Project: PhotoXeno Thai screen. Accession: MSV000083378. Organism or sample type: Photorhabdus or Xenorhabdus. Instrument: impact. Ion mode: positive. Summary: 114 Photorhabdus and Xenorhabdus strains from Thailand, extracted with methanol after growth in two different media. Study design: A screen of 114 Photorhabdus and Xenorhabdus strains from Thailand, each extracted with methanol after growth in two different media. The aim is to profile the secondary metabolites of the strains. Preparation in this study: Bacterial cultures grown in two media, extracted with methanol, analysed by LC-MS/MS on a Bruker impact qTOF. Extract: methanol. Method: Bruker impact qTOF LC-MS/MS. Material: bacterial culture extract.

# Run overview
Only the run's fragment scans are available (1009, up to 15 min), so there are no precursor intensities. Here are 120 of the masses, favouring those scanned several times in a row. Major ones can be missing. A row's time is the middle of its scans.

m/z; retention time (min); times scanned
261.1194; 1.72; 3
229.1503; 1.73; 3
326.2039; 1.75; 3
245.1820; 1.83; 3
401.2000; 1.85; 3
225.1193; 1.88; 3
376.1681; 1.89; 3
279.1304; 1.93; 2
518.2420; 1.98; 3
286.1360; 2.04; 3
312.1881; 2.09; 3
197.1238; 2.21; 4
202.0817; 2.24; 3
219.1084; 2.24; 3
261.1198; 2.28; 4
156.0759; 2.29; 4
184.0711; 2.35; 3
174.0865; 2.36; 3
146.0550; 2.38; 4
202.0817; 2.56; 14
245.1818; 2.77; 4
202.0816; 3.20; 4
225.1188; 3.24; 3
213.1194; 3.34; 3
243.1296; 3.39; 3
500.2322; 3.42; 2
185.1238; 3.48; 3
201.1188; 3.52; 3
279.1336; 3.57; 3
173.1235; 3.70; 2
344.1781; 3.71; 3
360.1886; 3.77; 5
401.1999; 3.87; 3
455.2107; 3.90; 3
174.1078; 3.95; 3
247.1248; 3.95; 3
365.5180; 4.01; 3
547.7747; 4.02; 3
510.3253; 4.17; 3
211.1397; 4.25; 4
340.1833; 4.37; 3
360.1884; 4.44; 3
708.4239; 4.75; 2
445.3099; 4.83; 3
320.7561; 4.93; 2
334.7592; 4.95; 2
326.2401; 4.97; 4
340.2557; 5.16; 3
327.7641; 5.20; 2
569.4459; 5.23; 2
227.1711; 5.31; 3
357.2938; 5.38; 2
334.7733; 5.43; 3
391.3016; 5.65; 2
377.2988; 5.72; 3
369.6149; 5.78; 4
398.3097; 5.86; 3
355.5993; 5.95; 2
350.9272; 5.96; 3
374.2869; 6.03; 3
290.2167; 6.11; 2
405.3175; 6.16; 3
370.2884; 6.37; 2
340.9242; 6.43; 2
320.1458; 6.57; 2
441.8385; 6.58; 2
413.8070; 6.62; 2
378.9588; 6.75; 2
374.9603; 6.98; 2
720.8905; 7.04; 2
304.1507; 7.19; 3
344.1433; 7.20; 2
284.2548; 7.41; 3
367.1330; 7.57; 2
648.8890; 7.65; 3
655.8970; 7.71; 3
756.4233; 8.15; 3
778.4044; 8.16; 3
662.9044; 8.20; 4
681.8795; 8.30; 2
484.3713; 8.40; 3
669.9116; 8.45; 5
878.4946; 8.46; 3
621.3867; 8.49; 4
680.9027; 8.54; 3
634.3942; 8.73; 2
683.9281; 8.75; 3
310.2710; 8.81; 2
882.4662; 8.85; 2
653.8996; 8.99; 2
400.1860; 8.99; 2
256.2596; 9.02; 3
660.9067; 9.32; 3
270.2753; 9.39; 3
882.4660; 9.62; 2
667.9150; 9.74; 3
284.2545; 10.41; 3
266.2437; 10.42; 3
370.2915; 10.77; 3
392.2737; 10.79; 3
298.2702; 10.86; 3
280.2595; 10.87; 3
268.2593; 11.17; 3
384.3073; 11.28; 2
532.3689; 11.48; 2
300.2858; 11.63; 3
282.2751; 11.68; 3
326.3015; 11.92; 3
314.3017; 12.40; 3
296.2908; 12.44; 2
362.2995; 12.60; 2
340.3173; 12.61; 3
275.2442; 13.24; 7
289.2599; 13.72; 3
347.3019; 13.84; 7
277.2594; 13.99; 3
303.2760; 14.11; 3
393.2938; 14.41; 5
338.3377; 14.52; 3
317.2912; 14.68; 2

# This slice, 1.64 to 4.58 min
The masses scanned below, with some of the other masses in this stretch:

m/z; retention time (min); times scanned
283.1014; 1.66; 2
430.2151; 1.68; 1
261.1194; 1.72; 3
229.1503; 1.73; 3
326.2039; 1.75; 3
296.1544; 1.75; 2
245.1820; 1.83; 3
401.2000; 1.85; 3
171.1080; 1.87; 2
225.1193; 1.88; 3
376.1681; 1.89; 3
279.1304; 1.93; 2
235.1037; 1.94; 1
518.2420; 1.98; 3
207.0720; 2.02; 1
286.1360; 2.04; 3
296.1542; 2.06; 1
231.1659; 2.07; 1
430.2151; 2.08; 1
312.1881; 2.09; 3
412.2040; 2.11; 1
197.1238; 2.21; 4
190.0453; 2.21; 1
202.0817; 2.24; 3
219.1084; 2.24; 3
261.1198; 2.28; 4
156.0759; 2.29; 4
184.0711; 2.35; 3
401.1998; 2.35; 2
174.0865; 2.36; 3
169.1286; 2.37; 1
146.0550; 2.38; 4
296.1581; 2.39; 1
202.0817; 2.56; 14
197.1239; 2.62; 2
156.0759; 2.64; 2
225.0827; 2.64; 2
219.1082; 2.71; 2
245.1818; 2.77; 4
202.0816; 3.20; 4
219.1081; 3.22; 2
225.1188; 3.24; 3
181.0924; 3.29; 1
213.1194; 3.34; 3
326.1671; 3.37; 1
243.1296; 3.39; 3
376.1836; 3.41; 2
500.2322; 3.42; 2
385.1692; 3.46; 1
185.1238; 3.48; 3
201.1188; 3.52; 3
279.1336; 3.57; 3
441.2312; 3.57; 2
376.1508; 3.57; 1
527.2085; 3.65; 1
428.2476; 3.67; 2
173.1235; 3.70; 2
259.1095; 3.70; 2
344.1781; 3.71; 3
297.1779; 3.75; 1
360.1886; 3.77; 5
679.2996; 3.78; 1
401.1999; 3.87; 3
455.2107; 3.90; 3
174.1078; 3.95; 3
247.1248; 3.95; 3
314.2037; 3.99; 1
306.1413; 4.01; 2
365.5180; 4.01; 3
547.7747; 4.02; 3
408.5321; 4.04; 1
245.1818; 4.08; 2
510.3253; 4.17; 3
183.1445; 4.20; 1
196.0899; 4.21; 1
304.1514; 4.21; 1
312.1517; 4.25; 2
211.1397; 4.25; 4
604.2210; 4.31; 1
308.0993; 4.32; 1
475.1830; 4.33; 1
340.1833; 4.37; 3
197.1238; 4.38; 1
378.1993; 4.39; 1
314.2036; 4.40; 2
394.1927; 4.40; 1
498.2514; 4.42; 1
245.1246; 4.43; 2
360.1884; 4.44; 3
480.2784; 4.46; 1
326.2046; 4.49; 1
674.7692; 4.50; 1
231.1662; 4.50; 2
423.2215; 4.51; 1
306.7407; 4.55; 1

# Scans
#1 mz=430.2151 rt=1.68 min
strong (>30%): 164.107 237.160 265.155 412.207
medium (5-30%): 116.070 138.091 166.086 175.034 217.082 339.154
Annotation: Neutral losses: H2O to 412.207, C3H9NO2 to 339.154. Candidate ion formulas, none certain: C19H32N3O8+ 0.52. The first would be C19H31N3O8 as [M+H]+. Assuming C19H32N3O8+: fragment formulas: 412.207 C19H30N3O7+, 339.154 C16H23N2O6+, 265.155 C14H21N2O3+, 175.034 C5H7N2O5+, 166.086 C9H12NO2+, 164.107 C10H14NO+, 138.091 C8H12NO+, 116.070 C5H10NO2+. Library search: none.

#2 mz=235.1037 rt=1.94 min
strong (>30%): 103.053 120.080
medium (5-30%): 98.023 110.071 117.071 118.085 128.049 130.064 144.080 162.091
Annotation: Ion C12H15N2O3+, likely [M+H]+ of C12H14N2O3; structure open. A better scan would help confirm this. (p = 0.85).
Annotated peaks: 98.023: C4H4NO2+ | 103.053: C8H7+ | 120.080: C8H10N+ | 128.049: C9H6N+ | 130.064: C9H8N+ | 144.080: C10H10N+ (C2H5NO3 lost) | 162.091: C10H12NO+ (C2H3NO2 lost)
Ranked candidates for C12H14N2O3 [M+H]+: CYCLO(-PHE-SER), O=C1NC(Cc2ccccc2)C(=O)NC1CO 35% | 6-benzyl-3-hydroxy-3-methylpiperazine-2,5-dione, CC1(O)NC(=O)C(Cc2ccccc2)NC1=O 5% | none of these 60%

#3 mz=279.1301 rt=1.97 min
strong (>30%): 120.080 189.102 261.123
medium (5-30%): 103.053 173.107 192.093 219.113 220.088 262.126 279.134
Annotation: Candidate ion formulas, none certain: C14H19N2O4+ 0.53. The first would be C14H18N2O4 as [M+H]+. Assuming C14H19N2O4+: assigned ions: 261.123 C14H17N2O3+, 219.113 C12H15N2O2+, 189.102 C11H13N2O+, 173.107 C11H13N2+, 120.080 C8H10N+, 103.053 C8H7+. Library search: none.

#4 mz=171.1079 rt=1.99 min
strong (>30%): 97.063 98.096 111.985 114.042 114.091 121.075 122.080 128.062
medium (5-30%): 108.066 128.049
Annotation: Fragments with one fitting formula: 98.096 C6H12N+. No formula scored well. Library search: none.

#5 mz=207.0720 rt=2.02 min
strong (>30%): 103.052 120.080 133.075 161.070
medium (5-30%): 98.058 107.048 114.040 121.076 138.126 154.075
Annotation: No formula scored well. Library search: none.

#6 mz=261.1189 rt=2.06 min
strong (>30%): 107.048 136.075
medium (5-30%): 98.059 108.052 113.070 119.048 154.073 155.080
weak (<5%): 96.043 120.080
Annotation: [M+H]+ of C14H16N2O3; probably cyclo(tyrosyl-prolyl), O=C1NC(Cc2ccc(O)cc2)C(=O)N2CCCC12 or a near isomer. (p = 0.87).
Annotated peaks: 96.043: C5H6NO+ | 98.059: C5H8NO+ | 107.048: C7H7O+ | 113.070: C5H9N2O+ | 119.048: C8H7O+ | 120.080: C8H10N+ | 136.075: C8H10NO+ | 155.080: C7H11N2O2+

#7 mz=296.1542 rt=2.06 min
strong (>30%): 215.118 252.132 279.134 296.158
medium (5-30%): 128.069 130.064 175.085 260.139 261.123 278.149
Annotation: Ion formula probably C14H22N3O4+. (p = 0.61).
Annotated peaks: 128.069: C6H10NO2+ | 130.064: C9H8N+ | 175.085: C10H11N2O+ | 215.118: C13H15N2O+ | 252.132: C12H18N3O3+ (C2H4O lost) | 260.139: C14H18N3O2+ (2 H2O lost) | 261.123: C14H17N2O3+ (H2O + NH3 lost) | 278.149: C14H20N3O3+ (H2O lost) | 279.134: C14H19N2O4+ (NH3 lost) | 296.158: C14H22N3O4+ (precursor)

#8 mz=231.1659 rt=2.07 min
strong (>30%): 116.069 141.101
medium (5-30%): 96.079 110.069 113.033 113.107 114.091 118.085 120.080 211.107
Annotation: Fragments with one fitting formula: 113.107 C6H13N2+. No formula scored well. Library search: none.

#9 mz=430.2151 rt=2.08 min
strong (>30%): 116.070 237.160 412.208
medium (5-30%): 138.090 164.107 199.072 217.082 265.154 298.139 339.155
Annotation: Neutral losses: H2O to 412.208, C3H9NO2 to 339.155. Candidate ion formulas, none certain: C19H32N3O8+ 0.53; C22H33NNaO6+ 0.17; C23H32N3O3S+ 0.11. The first would be C19H31N3O8 as [M+H]+. Assuming C19H32N3O8+: fragments: 412.208 C19H30N3O7+, 265.154 C14H21N2O3+, 217.082 C8H13N2O5+, 199.072 C8H11N2O4+, 164.107 C10H14NO+, 138.090 C8H12NO+, 116.070 C5H10NO2+. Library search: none.

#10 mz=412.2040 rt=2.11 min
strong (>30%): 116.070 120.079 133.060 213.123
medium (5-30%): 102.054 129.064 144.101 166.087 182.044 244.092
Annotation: Fragments with one fitting formula: 116.070 C5H10NO2+, 102.054 C4H8NO2+. Candidate ion formulas, none certain: C19H30N3O7+ 0.17. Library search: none.

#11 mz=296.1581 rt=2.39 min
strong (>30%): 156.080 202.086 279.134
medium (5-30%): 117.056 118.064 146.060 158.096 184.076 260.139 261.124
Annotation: Best formula C14H21N3O4 as [M+H]+; not identified further.
Annotated peaks: 118.064: C8H8N+ | 146.060: C9H8NO+ | 156.080: C11H10N+ | 158.096: C11H12N+ | 184.076: C12H10NO+ | 202.086: C12H12NO2+ | 260.139: C14H18N3O2+ (2 H2O lost) | 261.124: C14H17N2O3+ (H2O + NH3 lost) | 279.134: C14H19N2O4+ (NH3 lost)

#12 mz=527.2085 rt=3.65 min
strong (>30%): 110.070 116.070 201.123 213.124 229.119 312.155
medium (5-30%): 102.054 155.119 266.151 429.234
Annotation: Ion C19H36N4O11P+, likely [M+H]+ of C19H35N4O11P; structure open. (p = 0.99).
Annotated peaks: 102.054: C4H8NO2+ | 116.070: C5H10NO2+ | 155.119: C8H15N2O+ | 429.234: C19H33N4O7+ (H3PO4 lost)

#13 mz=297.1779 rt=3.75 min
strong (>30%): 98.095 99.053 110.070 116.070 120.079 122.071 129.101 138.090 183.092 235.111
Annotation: Candidate ion formulas, none certain: C15H25N2O4+ 0.86. The first would be C15H24N2O4 as [M+H]+. Assuming C15H25N2O4+: peaks explained: 183.092 C12H11N2+, 138.090 C8H12NO+, 120.079 C8H10N+, 116.070 C5H10NO2+, 99.053 C4H7N2O+, 98.095 C6H12N+. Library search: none.

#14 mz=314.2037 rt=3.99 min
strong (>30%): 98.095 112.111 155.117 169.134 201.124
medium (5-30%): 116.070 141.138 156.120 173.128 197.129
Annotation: Ion C15H28N3O4+, likely [M+H]+ of C15H27N3O4; structure open. (p = 0.71).
Annotated peaks: 98.095: C6H12N+ | 112.111: C7H14N+ | 116.070: C5H10NO2+ | 141.138: C8H17N2+ | 155.117: C8H15N2O+ | 169.134: C9H17N2O+ | 173.128: C8H17N2O2+ | 197.129: C10H17N2O2+ | 201.124: C9H17N2O3+

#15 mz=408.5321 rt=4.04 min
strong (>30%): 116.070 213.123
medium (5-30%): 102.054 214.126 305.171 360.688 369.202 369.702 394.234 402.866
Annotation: Fragments with one fitting formula: 116.070 C5H10NO2+, 102.054 C4H8NO2+. No formula scored well. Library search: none.

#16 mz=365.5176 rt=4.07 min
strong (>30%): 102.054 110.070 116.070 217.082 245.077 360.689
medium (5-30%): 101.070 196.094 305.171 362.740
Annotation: Fragments with one fitting formula: 116.070 C5H10NO2+, 102.054 C4H8NO2+, 101.070 C4H9N2O+. No formula scored well. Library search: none.

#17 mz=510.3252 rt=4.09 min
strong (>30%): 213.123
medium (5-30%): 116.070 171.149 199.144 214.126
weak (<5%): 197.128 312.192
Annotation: [M+H]+ of C25H43N5O6; probably CC(C)C(N)C(=O)NC(C(=O)NC(C(=O)N1CCCC1C(=O)N1CCCC1C(=O)O)C(C)C)C(C)C or a near isomer. (p = 0.78).
Annotated peaks: 116.070: C5H10NO2+ | 171.149: C9H19N2O+ | 199.144: C10H19N2O2+ | 213.123: C10H17N2O3+ | 312.192: C15H26N3O4+

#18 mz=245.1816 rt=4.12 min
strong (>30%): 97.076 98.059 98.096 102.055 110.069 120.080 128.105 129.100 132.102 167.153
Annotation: Fragments with one fitting formula: 98.096 C6H12N+. No formula scored well. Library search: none.

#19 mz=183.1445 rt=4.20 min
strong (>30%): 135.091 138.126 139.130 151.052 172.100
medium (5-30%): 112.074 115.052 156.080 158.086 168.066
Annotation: No formula scored well. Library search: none.

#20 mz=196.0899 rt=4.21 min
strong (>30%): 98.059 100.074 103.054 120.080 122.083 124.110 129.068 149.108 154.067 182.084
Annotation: No formula scored well. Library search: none.

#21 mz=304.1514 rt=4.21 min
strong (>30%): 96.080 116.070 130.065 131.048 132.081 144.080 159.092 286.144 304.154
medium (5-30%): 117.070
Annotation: Ion formula probably C17H22NO4+. (p = 0.66).
Annotated peaks: 96.080: C6H10N+ | 116.070: C5H10NO2+ | 117.070: C9H9+ | 130.065: C9H8N+ | 131.048: C9H7O+ | 132.081: C9H10N+ | 144.080: C10H10N+ | 286.144: C17H20NO3+ (H2O lost) | 304.154: C17H22NO4+ (precursor)

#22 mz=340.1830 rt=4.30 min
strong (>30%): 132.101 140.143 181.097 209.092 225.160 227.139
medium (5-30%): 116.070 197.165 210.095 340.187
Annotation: Ion formula probably C16H26N3O5+. A better scan would help confirm this. (p = 0.67).
Annotated peaks: 116.070: C5H10NO2+ | 132.101: C6H14NO2+ | 140.143: C9H18N+ | 181.097: C9H13N2O2+ | 197.165: C11H21N2O+ | 209.092: C10H13N2O3+ | 225.160: C12H21N2O2+ | 227.139: C11H19N2O3+ | 340.187: C16H26N3O5+ (precursor)

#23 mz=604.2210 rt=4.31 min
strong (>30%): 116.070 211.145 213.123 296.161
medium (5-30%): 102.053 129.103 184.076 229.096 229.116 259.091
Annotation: Fragments with one fitting formula: 116.070 C5H10NO2+, 102.053 C4H8NO2+. No formula scored well. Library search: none.

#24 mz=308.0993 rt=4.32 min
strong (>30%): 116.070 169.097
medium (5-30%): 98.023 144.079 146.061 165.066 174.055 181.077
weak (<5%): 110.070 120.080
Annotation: Fragments with one fitting formula: 116.070 C5H10NO2+. Candidate ion formulas, none certain: C10H19N3O6P+ 0.11. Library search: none.

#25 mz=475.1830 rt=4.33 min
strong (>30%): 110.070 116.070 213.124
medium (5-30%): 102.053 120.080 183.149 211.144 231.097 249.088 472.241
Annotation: Fragments with one fitting formula: 116.070 C5H10NO2+, 102.053 C4H8NO2+. No formula scored well. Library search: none.

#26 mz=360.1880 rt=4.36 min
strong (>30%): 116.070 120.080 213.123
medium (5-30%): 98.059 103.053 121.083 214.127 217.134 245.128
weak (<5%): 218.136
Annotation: [M+H]+ of C19H25N3O4; probably Phe-Pro-Pro, NC(Cc1ccccc1)C(=O)N1CCCC1C(=O)N1CCCC1C(=O)O or a near isomer. (p = 0.76).
Annotated peaks: 98.059: C5H8NO+ | 103.053: C8H7+ | 116.070: C5H10NO2+ | 120.080: C8H10N+ | 213.123: C10H17N2O3+ | 217.134: C13H17N2O+ | 245.128: C14H17N2O2+

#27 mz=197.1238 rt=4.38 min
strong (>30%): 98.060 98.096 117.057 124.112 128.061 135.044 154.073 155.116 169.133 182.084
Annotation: Fragments with one fitting formula: 98.096 C6H12N+. No formula scored well. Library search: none.

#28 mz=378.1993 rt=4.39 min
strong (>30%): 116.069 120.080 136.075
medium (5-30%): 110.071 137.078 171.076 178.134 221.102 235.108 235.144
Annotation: [M+H]+ of C19H27N3O5; a weak lead is Tyr-Val-Pro, CC(C)C(NC(=O)C(N)Cc1ccc(O)cc1)C(=O)N1CCCC1C(=O)O or something close to it. (p = 0.51).
Annotated peaks: 110.071: C5H8N3+ | 116.069: C5H10NO2+ | 120.080: C8H10N+ | 136.075: C8H10NO+ | 171.076: C7H11N2O3+
Ranked candidates for C19H27N3O5 [M+H]+: Tyr-Val-Pro, CC(C)C(NC(=O)C(N)Cc1ccc(O)cc1)C(=O)N1CCCC1C(=O)O 17% | Val-Tyr-Pro, CC(C)C(N)C(=O)NC(Cc1ccc(O)cc1)C(=O)N1CCCC1C(=O)O 5% | none of these 78%

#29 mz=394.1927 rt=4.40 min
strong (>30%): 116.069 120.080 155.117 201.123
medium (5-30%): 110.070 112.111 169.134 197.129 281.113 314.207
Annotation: Ion formula probably C19H28N3O6+. (p = 0.54).
Annotated peaks: 110.070: C5H8N3+ | 112.111: C7H14N+ | 116.069: C5H10NO2+ | 120.080: C8H10N+ | 155.117: C8H15N2O+ | 169.134: C9H17N2O+ | 201.123: C9H17N2O3+

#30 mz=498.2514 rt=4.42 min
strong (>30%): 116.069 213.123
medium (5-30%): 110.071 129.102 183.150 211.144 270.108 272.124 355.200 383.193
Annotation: Fragments with one fitting formula: 116.069 C5H10NO2+. No formula scored well. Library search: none.

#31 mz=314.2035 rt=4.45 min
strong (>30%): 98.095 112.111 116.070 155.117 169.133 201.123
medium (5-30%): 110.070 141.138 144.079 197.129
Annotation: Ion formula C15H28N3O4+; adduct and structure open. A better scan would help confirm this. (p = 0.97).
Annotated peaks: 98.095: C6H12N+ | 110.070: C5H8N3+ | 112.111: C7H14N+ | 116.070: C5H10NO2+ | 141.138: C8H17N2+ | 144.079: C10H10N+ | 155.117: C8H15N2O+ | 169.133: C9H17N2O+ | 197.129: C10H17N2O2+ | 201.123: C9H17N2O3+

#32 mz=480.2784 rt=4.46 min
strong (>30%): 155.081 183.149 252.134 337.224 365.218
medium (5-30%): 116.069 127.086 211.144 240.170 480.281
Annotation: [M+H]+ of C23H37N5O6; a weak lead is CCC(C)C(NC(=O)C1CCCN1C(=O)CNC(=O)C1CCCN1)C(=O)N1CCCC1C(=O)O or something close to it. (p = 0.52).
Annotated peaks: 116.069: C5H10NO2+ | 127.086: C6H11N2O+ | 155.081: C7H11N2O2+ | 183.149: C10H19N2O+ | 211.144: C11H19N2O2+ | 365.218: C18H29N4O4+ | 480.281: C23H38N5O6+ (precursor)
Ranked candidates for C23H37N5O6 [M+H]+: CCC(C)C(NC(=O)C1CCCN1C(=O)CNC(=O)C1CCCN1)C(=O)N1CCCC1C(=O)O 35% | CC(C)CC(NC(=O)C1CCCN1C(=O)CNC(=O)C1CCCN1)C(=O)N1CCCC1C(=O)O (in silico) 4% | none of these 61%

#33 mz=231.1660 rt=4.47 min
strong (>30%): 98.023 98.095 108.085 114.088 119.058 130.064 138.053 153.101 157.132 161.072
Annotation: No formula scored well. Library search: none.

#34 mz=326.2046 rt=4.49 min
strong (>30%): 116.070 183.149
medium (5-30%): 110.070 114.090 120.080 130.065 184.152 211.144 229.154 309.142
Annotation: Ion C16H28N3O4+, likely [M+H]+ of C16H27N3O4; structure open. (p = 0.80).
Annotated peaks: 110.070: C5H8N3+ | 114.090: C6H12NO+ | 116.070: C5H10NO2+ | 120.080: C8H10N+ | 130.065: C9H8N+ | 183.149: C10H19N2O+ | 211.144: C11H19N2O2+ | 229.154: C11H21N2O3+ (C5H7NO lost)

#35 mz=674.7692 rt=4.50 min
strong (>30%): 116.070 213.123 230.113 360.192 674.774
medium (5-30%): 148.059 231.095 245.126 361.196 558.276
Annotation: Fragments with one fitting formula: 116.070 C5H10NO2+. No formula scored well. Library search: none.

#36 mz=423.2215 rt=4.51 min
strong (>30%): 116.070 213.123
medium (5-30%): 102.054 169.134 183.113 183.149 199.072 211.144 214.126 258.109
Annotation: Ion C20H31N4O6+, likely [M+H]+ of C20H30N4O6; structure open. (p = 0.93).
Annotated peaks: 102.054: C4H8NO2+ | 116.070: C5H10NO2+ | 169.134: C9H17N2O+ | 183.113: C9H15N2O2+ | 183.149: C10H19N2O+ | 211.144: C11H19N2O2+ | 213.123: C10H17N2O3+

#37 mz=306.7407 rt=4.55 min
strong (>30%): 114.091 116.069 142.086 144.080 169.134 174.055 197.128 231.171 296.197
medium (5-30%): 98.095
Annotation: Fragments with one fitting formula: 98.095 C6H12N+. No formula scored well. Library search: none.

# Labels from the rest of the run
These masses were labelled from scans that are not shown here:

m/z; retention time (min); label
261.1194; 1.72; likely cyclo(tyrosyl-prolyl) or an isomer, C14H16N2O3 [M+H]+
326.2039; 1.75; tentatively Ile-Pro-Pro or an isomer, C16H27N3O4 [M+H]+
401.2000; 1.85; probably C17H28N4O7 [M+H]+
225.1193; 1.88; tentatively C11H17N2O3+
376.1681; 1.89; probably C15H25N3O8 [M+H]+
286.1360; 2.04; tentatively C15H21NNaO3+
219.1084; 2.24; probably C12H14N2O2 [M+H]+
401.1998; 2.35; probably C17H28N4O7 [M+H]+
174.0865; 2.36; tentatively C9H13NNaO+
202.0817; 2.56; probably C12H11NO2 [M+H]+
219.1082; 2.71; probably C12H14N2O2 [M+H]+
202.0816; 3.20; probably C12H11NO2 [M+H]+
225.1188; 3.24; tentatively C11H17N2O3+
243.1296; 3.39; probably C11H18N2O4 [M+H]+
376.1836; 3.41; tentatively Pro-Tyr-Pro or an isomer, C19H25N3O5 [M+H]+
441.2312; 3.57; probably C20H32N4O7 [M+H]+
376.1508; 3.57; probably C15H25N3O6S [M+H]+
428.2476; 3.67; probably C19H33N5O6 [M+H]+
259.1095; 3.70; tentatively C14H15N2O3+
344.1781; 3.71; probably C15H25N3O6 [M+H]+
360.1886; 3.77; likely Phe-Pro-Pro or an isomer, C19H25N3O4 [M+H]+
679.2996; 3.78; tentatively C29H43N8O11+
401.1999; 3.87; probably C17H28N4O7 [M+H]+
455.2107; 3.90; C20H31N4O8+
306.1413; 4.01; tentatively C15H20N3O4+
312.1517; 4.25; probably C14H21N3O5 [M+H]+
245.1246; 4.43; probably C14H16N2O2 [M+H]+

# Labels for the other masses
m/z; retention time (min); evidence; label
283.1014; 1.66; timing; probably [M+Na]+ of the molecule that gives 261.1194 (likely cyclo(tyrosyl-prolyl) or an isomer)
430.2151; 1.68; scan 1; unlabelled
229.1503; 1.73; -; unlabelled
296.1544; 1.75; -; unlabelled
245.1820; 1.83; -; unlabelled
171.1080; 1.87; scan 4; unlabelled
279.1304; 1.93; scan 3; unlabelled
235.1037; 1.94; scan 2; probably C12H14N2O3 [M+H]+
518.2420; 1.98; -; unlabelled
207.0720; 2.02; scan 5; unlabelled
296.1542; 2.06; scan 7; tentatively C14H22N3O4+
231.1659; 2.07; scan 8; unlabelled
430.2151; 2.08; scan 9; unlabelled
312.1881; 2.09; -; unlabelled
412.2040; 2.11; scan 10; unlabelled
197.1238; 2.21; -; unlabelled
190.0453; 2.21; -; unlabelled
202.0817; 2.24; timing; probably [M+H-NH3]+ of the molecule that gives 219.1084 (C12H14N2O2)
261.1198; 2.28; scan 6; likely cyclo(tyrosyl-prolyl) or an isomer, C14H16N2O3 [M+H]+
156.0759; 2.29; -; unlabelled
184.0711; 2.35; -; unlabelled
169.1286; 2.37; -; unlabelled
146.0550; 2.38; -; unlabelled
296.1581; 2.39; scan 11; probably C14H21N3O4 [M+H]+
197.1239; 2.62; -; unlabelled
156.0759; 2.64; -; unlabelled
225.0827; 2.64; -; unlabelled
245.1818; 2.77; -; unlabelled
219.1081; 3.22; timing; probably [M+NH4]+ of the molecule that gives 202.0816 (C12H11NO2)
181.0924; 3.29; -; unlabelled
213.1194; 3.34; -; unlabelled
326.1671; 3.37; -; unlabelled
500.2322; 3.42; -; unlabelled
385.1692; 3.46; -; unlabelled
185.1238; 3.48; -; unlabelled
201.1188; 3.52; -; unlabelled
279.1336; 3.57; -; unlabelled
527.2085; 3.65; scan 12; probably C19H35N4O11P [M+H]+
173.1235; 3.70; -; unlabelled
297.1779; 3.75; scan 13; unlabelled
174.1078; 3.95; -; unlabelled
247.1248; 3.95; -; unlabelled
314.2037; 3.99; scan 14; probably C15H27N3O4 [M+H]+
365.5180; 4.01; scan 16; unlabelled
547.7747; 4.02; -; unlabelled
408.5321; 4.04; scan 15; unlabelled
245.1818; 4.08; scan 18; unlabelled
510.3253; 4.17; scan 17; likely CC(C)C(N)C(=O)NC(C(=O)NC(C(=O)N1CCCC1C(=O)N1CCCC1C(=O)O)C(C)C)C(C)C or an isomer, C25H43N5O6 [M+H]+
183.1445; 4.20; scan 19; unlabelled
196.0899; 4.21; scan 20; unlabelled
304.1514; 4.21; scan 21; tentatively C17H22NO4+
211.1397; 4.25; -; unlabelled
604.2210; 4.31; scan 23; unlabelled
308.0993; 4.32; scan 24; unlabelled
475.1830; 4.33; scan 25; unlabelled
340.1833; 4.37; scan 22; tentatively C16H26N3O5+
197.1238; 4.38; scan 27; unlabelled
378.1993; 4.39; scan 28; tentatively Tyr-Val-Pro or an isomer, C19H27N3O5 [M+H]+
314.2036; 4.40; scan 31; probably C15H28N3O4+
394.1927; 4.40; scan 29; tentatively C19H28N3O6+
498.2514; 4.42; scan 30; unlabelled
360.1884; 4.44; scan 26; likely Phe-Pro-Pro or an isomer, C19H25N3O4 [M+H]+
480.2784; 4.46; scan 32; tentatively CCC(C)C(NC(=O)C1CCCN1C(=O)CNC(=O)C1CCCN1)C(=O)N1CCCC1C(=O)O or an isomer, C23H37N5O6 [M+H]+
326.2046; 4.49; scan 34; probably C16H27N3O4 [M+H]+
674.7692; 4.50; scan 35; unlabelled
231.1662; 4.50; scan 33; unlabelled
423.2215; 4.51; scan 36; probably C20H30N4O6 [M+H]+
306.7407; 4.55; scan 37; unlabelled

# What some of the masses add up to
- At 1.72 min, 2 masses probably come from one molecule, likely cyclo(tyrosyl-prolyl) or an isomer (C14H16N2O3): 261.1194 [M+H]+ and 283.1014 [M+Na]+.
- At 2.24 min, 2 masses probably come from one molecule, C12H14N2O2: 219.1084 [M+H]+ and 202.0817 [M+H-NH3]+.
- At 3.20 min, 2 masses probably come from one molecule, C12H11NO2: 202.0816 [M+H]+ and 219.1081 [M+NH4]+.